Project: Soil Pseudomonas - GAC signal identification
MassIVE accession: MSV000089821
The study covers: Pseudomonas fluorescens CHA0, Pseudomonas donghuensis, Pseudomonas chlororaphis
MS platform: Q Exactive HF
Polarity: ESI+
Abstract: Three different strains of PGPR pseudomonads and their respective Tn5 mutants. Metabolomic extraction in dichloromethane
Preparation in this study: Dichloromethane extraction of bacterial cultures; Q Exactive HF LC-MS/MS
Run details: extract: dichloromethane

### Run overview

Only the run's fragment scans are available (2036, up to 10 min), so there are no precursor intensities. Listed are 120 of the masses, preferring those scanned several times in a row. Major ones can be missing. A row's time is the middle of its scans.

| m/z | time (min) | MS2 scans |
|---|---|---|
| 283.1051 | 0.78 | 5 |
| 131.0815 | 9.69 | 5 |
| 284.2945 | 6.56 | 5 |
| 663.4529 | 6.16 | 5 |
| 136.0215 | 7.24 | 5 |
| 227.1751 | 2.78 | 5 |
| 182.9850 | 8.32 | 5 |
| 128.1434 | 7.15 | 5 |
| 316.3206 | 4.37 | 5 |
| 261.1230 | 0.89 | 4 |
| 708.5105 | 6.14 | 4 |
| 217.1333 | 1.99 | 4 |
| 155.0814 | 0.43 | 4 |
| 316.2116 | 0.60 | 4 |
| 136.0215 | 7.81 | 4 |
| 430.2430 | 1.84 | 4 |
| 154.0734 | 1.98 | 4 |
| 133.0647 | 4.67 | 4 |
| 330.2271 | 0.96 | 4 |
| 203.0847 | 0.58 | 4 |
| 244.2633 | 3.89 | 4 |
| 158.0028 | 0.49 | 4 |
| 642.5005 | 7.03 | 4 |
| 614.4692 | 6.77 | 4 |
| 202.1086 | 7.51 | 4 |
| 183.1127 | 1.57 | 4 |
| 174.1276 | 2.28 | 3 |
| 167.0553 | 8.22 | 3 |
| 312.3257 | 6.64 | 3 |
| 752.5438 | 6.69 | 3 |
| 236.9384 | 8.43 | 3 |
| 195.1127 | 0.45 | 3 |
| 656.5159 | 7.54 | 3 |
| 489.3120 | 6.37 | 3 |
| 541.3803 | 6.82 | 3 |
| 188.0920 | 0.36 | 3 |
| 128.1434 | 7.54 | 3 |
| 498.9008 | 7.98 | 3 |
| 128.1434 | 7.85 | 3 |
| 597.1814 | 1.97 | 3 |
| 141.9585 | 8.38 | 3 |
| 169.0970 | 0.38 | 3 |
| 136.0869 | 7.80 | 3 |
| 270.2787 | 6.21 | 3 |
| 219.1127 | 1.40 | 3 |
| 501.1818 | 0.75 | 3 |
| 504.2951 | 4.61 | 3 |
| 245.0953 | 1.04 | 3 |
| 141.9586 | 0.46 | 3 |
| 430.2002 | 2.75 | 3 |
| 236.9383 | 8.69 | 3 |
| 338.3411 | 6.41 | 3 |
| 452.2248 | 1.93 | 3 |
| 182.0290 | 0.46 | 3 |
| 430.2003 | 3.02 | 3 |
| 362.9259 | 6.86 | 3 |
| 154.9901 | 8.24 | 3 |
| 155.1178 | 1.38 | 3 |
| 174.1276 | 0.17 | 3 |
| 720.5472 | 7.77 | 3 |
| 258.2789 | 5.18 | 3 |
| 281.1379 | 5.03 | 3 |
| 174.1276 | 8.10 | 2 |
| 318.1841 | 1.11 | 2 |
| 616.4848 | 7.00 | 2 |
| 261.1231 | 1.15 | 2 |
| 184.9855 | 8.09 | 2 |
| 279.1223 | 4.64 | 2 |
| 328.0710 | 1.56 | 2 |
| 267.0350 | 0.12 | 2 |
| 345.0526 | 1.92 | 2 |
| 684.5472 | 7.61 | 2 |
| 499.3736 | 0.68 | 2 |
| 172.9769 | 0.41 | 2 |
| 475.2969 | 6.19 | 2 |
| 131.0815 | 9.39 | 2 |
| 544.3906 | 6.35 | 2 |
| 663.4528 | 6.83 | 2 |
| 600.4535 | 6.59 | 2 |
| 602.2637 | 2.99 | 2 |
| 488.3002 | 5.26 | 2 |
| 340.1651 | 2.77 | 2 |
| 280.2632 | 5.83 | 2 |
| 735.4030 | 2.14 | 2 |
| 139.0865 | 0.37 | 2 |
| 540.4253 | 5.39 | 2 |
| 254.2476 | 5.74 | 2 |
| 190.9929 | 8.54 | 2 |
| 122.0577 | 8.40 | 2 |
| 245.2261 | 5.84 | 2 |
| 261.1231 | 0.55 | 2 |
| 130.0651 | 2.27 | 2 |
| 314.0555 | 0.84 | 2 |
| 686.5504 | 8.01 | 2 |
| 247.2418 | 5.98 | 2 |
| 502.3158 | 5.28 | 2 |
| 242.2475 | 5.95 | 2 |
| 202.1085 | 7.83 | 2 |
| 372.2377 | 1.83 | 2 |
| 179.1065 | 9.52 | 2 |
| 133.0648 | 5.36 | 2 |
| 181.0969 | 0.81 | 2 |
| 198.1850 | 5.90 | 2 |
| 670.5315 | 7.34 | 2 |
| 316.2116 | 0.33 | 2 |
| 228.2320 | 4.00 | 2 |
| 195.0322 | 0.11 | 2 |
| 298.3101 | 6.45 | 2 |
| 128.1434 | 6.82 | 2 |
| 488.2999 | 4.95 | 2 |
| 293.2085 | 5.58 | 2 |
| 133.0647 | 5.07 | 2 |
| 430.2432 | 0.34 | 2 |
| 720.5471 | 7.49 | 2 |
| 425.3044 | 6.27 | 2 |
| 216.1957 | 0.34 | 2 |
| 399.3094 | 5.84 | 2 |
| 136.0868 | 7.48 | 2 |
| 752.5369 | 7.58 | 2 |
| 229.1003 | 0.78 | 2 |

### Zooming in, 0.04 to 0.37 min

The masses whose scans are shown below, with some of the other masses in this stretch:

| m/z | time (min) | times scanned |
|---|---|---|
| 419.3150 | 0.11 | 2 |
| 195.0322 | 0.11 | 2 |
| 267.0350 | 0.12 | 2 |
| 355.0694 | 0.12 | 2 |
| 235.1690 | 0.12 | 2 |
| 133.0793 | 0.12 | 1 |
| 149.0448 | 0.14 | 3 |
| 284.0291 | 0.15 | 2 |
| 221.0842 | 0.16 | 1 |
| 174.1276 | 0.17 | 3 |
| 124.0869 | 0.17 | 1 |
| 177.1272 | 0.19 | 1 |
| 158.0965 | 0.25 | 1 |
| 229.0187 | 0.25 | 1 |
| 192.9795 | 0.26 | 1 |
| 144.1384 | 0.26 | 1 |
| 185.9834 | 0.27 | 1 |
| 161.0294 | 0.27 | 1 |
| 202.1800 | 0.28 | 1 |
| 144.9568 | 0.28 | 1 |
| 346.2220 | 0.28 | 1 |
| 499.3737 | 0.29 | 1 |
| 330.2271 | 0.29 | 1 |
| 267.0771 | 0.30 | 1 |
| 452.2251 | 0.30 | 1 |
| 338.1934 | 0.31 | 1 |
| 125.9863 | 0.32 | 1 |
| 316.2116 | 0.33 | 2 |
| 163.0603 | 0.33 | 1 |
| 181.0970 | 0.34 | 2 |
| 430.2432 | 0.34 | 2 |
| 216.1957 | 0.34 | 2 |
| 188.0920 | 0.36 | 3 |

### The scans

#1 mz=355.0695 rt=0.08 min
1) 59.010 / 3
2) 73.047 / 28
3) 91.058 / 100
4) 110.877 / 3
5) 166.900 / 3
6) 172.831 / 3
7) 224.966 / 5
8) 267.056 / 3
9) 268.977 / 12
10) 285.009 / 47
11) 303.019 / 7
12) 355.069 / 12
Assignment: Likely siloxane background ion.

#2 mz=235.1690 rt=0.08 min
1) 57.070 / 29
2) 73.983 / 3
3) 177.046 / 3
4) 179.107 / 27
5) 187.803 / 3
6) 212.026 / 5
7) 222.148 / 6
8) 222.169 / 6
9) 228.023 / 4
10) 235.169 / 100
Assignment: [M+H]+ of C15H22O2; a weak lead is 3,5-Ditert-butyl-4-hydroxybenzaldehyde, CC(C)(C)c1cc(C=O)cc(C(C)(C)C)c1O or something close to it.
Assigned peaks: m/z 57.070 C4H9+ | m/z 179.107 C11H15O2+ (C4H8 lost) | m/z 235.169 C15H23O2+ precursor
Structure candidates for C15H22O2 [M+H]+, most likely first: 0.49 3,5-Ditert-butyl-4-hydroxybenzaldehyde, CC(C)(C)c1cc(C=O)cc(C(C)(C)C)c1O | 0.06 3,5-Di-tert-butylsalicylaldehyde, CC(C)(C)c1cc(C=O)c(O)c(C(C)(C)C)c1 | 0.45 none of these

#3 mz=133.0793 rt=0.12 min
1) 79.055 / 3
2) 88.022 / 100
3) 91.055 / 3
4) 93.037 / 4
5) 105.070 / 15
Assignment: Tentatively Tetramethylthiourea, CN(C)C(=S)N(C)C (C5H12N2S, [M+H]+).
Assigned peaks: m/z 88.022 C3H6NS+ (C2H7N lost)
Structure candidates for C5H12N2S [M+H]+, most likely first: 0.54 Tetramethylthiourea, CN(C)C(=S)N(C)C | 0.46 none of these

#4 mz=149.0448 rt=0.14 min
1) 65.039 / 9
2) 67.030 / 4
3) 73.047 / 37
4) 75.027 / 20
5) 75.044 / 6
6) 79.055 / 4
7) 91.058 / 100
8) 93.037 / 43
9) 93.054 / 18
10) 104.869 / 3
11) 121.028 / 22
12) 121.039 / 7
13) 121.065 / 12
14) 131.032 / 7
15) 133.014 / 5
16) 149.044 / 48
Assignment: Small ions: 93.054 C3H9O3+, 75.044 C3H7O2+.

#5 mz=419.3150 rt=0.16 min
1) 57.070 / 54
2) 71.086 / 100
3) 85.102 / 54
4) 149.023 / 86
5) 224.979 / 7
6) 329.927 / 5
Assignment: C26H43O4+; most likely C26H42O4 as [M+H]+. No structure assigned.
Assigned peaks: m/z 57.070 C4H9+ | m/z 71.086 C5H11+ | m/z 85.102 C6H13+ | m/z 149.023 C8H5O3+

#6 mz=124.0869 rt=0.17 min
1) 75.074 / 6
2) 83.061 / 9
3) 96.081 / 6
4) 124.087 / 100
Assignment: Composition C6H10N3+; not identified further.

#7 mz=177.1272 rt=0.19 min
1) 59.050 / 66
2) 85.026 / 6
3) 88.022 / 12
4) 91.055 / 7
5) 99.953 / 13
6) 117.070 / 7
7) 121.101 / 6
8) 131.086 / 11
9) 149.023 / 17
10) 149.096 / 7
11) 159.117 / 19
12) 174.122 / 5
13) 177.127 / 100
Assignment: C12H17O+; most likely C12H16O as [M+H]+. No structure assigned.
Assigned peaks: m/z 59.050 C3H7O+ | m/z 91.055 C7H7+ (C5H10O lost) | m/z 117.070 C9H9+ (C3H8O lost) | m/z 121.101 C9H13+ (C3H4O lost) | m/z 131.086 C10H11+ (C2H6O lost) | m/z 149.096 C10H13O+ (C2H4 lost) | m/z 159.117 C12H15+ (H2O lost) | m/z 177.127 C12H17O+ precursor

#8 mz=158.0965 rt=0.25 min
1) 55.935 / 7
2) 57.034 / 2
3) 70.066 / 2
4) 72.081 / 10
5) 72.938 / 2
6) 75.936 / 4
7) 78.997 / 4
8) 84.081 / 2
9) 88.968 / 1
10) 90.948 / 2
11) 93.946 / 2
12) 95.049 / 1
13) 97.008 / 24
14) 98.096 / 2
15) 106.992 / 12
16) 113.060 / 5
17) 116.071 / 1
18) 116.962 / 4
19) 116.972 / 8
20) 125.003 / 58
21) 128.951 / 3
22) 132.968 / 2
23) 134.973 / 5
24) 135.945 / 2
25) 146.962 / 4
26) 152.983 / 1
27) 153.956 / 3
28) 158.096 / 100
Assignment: No annotation.

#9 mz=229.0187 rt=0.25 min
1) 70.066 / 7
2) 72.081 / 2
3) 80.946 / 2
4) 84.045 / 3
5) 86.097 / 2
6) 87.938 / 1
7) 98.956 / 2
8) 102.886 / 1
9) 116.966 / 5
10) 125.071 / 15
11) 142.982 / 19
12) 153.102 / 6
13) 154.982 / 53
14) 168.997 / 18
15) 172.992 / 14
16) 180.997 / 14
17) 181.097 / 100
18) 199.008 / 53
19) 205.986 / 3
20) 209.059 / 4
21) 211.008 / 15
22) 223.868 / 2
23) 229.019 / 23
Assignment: Precursor loses H2O to 211.008, CH2O to 199.008, C2H4O2 to 168.997.

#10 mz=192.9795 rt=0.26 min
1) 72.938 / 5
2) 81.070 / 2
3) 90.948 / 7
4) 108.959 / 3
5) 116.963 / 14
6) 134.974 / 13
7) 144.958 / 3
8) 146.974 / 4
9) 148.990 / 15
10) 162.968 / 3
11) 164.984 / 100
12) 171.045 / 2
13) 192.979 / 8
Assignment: Likely inorganic or metal-containing ion.

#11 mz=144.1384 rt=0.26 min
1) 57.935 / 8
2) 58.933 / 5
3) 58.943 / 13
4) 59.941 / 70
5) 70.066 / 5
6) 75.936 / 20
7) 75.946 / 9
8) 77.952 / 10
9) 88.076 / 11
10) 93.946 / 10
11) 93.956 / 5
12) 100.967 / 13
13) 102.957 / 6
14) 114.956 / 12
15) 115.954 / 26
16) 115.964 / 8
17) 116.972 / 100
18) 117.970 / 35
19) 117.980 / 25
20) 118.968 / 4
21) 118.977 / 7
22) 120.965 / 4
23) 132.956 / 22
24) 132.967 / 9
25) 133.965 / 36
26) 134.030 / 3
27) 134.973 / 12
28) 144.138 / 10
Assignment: Composition C8H18NO+; not identified further. A better scan would help confirm this. Much of the strong signal is not assigned to this ion.

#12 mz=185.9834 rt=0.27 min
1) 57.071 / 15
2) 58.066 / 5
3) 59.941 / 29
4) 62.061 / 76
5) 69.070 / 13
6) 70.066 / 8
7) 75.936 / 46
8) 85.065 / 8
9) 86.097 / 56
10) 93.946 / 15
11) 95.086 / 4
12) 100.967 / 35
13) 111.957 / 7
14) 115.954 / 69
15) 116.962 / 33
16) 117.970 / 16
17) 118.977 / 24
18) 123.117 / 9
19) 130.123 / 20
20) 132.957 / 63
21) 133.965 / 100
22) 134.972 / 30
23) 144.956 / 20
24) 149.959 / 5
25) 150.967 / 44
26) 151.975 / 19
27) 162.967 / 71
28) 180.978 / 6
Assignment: Likely inorganic or metal-containing ion.

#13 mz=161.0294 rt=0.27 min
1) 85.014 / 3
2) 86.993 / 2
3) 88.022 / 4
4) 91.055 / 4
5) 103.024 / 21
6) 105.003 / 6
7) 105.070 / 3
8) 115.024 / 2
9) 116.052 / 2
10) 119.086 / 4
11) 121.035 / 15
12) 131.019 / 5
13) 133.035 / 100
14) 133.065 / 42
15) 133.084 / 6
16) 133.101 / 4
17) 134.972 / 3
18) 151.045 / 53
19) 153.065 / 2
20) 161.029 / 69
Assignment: Precursor loses CO to 133.035.

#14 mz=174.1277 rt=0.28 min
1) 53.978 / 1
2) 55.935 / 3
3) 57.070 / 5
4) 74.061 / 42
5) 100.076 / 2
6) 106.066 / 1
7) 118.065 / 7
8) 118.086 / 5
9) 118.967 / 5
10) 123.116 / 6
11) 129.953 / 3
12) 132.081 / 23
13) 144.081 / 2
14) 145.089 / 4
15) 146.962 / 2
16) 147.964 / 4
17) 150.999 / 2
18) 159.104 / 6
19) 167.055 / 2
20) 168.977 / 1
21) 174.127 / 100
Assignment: Composition C12H16N+; not identified further.

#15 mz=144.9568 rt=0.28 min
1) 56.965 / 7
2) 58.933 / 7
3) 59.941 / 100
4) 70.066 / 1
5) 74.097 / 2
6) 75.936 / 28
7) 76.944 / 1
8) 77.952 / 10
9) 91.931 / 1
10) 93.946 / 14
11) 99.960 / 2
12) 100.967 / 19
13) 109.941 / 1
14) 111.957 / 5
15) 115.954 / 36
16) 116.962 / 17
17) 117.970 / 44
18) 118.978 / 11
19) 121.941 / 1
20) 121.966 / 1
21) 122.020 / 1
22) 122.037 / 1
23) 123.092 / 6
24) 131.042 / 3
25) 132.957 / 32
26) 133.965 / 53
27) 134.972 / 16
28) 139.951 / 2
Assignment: Likely inorganic or metal-containing ion.

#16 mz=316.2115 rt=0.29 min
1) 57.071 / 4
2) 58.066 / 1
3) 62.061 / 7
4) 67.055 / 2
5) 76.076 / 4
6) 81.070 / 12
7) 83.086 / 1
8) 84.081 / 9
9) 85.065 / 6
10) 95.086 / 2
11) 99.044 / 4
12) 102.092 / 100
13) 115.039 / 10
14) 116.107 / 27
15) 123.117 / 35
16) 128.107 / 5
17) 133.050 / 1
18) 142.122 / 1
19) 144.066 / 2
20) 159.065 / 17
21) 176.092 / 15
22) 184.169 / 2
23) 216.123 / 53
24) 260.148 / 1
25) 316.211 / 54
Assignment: [M+H]+ of C16H29NO5; a weak lead is COC(=O)CCC(=O)OCCN1C(C)(C)CC(O)CC1(C)C or something close to it.
Assigned peaks: m/z 57.071 C4H9+ | m/z 62.061 C2H8NO+ | m/z 81.070 C6H9+ | m/z 84.081 C5H10N+ | m/z 85.065 C5H9O+ | m/z 99.044 C5H7O2+ | m/z 102.092 C5H12NO+ | m/z 115.039 C5H7O3+ | m/z 116.107 C6H14NO+ | m/z 123.117 C9H15+ | m/z 128.107 C7H14NO+ | m/z 159.065 C7H11O4+ | m/z 176.092 C7H14NO4+ | m/z 216.123 C10H18NO4+ | m/z 316.211 C16H30NO5+ precursor
Structure candidates for C16H29NO5 [M+H]+, most likely first: 0.32 COC(=O)CCC(=O)OCCN1C(C)(C)CC(O)CC1(C)C | 0.06 C=C(CC(=O)OC)OOCCN1C(C)(C)CC(O)CC1(C)C | 0.05 COC(=O)CCC(=O)OCCN1C(C)(C)CCC(O)C1(C)C | 0.03 COC(=O)CCC(=O)OC1CC(C)(C)N(CCO)C(C)(C)C1 (in silico) | 0.54 none of these

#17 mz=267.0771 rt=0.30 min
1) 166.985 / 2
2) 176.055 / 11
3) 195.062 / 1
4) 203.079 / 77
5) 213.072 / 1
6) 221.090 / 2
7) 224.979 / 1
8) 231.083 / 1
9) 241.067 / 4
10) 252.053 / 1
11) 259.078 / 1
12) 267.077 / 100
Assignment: C10H16N2NaO3S+; most likely C10H16N2O3S as [M+Na]+. No structure assigned. A better scan would help confirm this.
Assigned peaks: m/z 176.055 C7H9N2NaO2+• | m/z 203.079 C9H12N2NaO2+ (CH4OS lost) | m/z 267.077 C10H16N2NaO3S+ precursor

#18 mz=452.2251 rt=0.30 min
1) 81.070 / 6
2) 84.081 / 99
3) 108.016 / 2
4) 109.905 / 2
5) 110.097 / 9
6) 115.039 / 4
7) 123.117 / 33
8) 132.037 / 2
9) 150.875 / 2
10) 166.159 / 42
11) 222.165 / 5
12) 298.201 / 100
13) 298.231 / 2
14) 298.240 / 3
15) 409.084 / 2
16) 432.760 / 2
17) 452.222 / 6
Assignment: [M+Na]+ of C21H35NO8; a weak lead is COC(=O)CCC(=O)OCCN1C(C)(C)CC(OC(=O)CCC(=O)OC)CC1(C)C or something close to it.
Assigned peaks: m/z 81.070 C6H9+ | m/z 84.081 C5H10N+ | m/z 110.097 C7H12N+ | m/z 123.117 C9H15+ | m/z 166.159 C11H20N+ | m/z 298.201 C16H28NO4+ | m/z 452.222 C21H35NNaO8+ precursor
Structure candidates for C21H35NO8 [M+Na]+, most likely first: 0.32 COC(=O)CCC(=O)OCCN1C(C)(C)CC(OC(=O)CCC(=O)OC)CC1(C)C | 0.68 none of these

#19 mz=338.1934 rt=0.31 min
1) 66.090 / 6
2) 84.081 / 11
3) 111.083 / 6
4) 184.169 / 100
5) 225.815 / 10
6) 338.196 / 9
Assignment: Appears at about the same time as scan 16, and together they fit one molecule, C16H29NO5, as [M+H]+ there and [M+Na]+ here. That would make the ion C16H29NNaO5+.
Assigned peaks: m/z 84.081 C5H10N+ | m/z 184.169 C11H22NO+ | m/z 338.196 C16H29NNaO5+ precursor
Structure candidates for C16H29NO5 [M+Na]+, most likely first: 0.47 COC(=O)CCC(=O)OCCN1C(C)(C)CC(O)CC1(C)C | 0.53 none of these

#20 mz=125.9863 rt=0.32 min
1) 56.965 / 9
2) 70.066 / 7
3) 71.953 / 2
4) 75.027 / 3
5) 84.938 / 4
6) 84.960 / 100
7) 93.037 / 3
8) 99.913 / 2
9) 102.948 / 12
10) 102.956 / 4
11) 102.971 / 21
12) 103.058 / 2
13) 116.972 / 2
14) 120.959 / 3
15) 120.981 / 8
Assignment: Likely inorganic or metal-containing ion.

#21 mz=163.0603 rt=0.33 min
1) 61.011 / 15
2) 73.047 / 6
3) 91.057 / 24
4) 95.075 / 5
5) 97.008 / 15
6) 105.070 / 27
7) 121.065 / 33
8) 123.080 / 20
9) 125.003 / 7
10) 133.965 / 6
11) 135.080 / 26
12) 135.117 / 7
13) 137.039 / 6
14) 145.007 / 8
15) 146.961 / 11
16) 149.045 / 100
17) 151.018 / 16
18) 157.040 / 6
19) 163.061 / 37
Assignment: Probably not a sample metabolite as such: aluminium adduct ion, AlC5H14NOS+.

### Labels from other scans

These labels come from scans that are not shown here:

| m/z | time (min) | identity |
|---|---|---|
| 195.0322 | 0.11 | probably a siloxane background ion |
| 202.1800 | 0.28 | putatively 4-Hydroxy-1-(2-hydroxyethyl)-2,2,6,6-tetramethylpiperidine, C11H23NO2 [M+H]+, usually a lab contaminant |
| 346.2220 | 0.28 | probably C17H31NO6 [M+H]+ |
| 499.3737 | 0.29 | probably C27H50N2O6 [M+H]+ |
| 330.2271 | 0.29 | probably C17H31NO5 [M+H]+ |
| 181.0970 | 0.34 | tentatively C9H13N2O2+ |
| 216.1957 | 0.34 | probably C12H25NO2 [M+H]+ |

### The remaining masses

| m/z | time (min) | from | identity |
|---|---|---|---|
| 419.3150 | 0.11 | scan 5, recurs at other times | probably C26H42O4 [M+H]+ (perhaps background, or a peak's tail) |
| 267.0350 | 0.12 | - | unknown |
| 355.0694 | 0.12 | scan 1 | probably a siloxane background ion |
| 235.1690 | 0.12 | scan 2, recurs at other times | tentatively 3,5-Ditert-butyl-4-hydroxybenzaldehyde or an isomer, C15H22O2 [M+H]+, usually a lab contaminant (perhaps background, or a peak's tail) |
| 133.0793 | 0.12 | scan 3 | tentatively Tetramethylthiourea, C5H12N2S [M+H]+, usually a lab contaminant |
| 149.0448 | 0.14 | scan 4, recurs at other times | unknown (perhaps background, or a peak's tail) |
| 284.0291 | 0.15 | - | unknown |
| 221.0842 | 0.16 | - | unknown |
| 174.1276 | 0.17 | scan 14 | probably C12H16N+ |
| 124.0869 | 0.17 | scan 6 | probably C6H10N3+ |
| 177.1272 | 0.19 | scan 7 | probably C12H16O [M+H]+ |
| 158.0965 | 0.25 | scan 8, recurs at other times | unknown (perhaps background, or a peak's tail) |
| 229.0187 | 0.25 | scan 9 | unknown |
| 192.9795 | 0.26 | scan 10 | probably an inorganic or metal-containing ion |
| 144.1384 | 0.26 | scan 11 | probably C8H18NO+ (the spectrum may be mixed) |
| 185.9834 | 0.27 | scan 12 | probably an inorganic or metal-containing ion |
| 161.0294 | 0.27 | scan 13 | unknown |
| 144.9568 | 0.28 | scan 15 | probably an inorganic or metal-containing ion |
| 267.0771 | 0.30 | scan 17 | probably C10H16N2O3S [M+Na]+ |
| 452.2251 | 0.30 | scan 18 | tentatively COC(=O)CCC(=O)OCCN1C(C)(C)CC(OC(=O)CCC(=O)OC)CC1(C)C or an isomer, C21H35NO8 [M+Na]+, usually a lab contaminant |
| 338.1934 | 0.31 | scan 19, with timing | probably [M+Na]+ of the molecule that gives 316.2116 (tentatively COC(=O)CCC(=O)OCCN1C(C)(C)CC(O)CC1(C)C or an isomer), usually a lab contaminant |
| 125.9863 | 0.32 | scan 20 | probably an inorganic or metal-containing ion |
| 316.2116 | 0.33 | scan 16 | tentatively COC(=O)CCC(=O)OCCN1C(C)(C)CC(O)CC1(C)C or an isomer, C16H29NO5 [M+H]+, usually a lab contaminant |
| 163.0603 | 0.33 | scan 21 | probably an aluminium adduct ion |
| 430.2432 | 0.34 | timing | probably [M+H]+ of the molecule that gives 452.2251 (C21H35NO8), usually a lab contaminant |
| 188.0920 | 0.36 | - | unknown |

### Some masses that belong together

- At 0.30 min, 2 masses probably come from one molecule, tentatively COC(=O)CCC(=O)OCCN1C(C)(C)CC(OC(=O)CCC(=O)OC)CC1(C)C or an isomer (C21H35NO8), usually a lab contaminant: 452.2251 [M+Na]+ and 430.2432 [M+H]+.
- At 0.33 min, 2 masses probably come from one molecule, tentatively COC(=O)CCC(=O)OCCN1C(C)(C)CC(O)CC1(C)C or an isomer (C16H29NO5), usually a lab contaminant: 316.2116 [M+H]+ and 338.1934 [M+Na]+.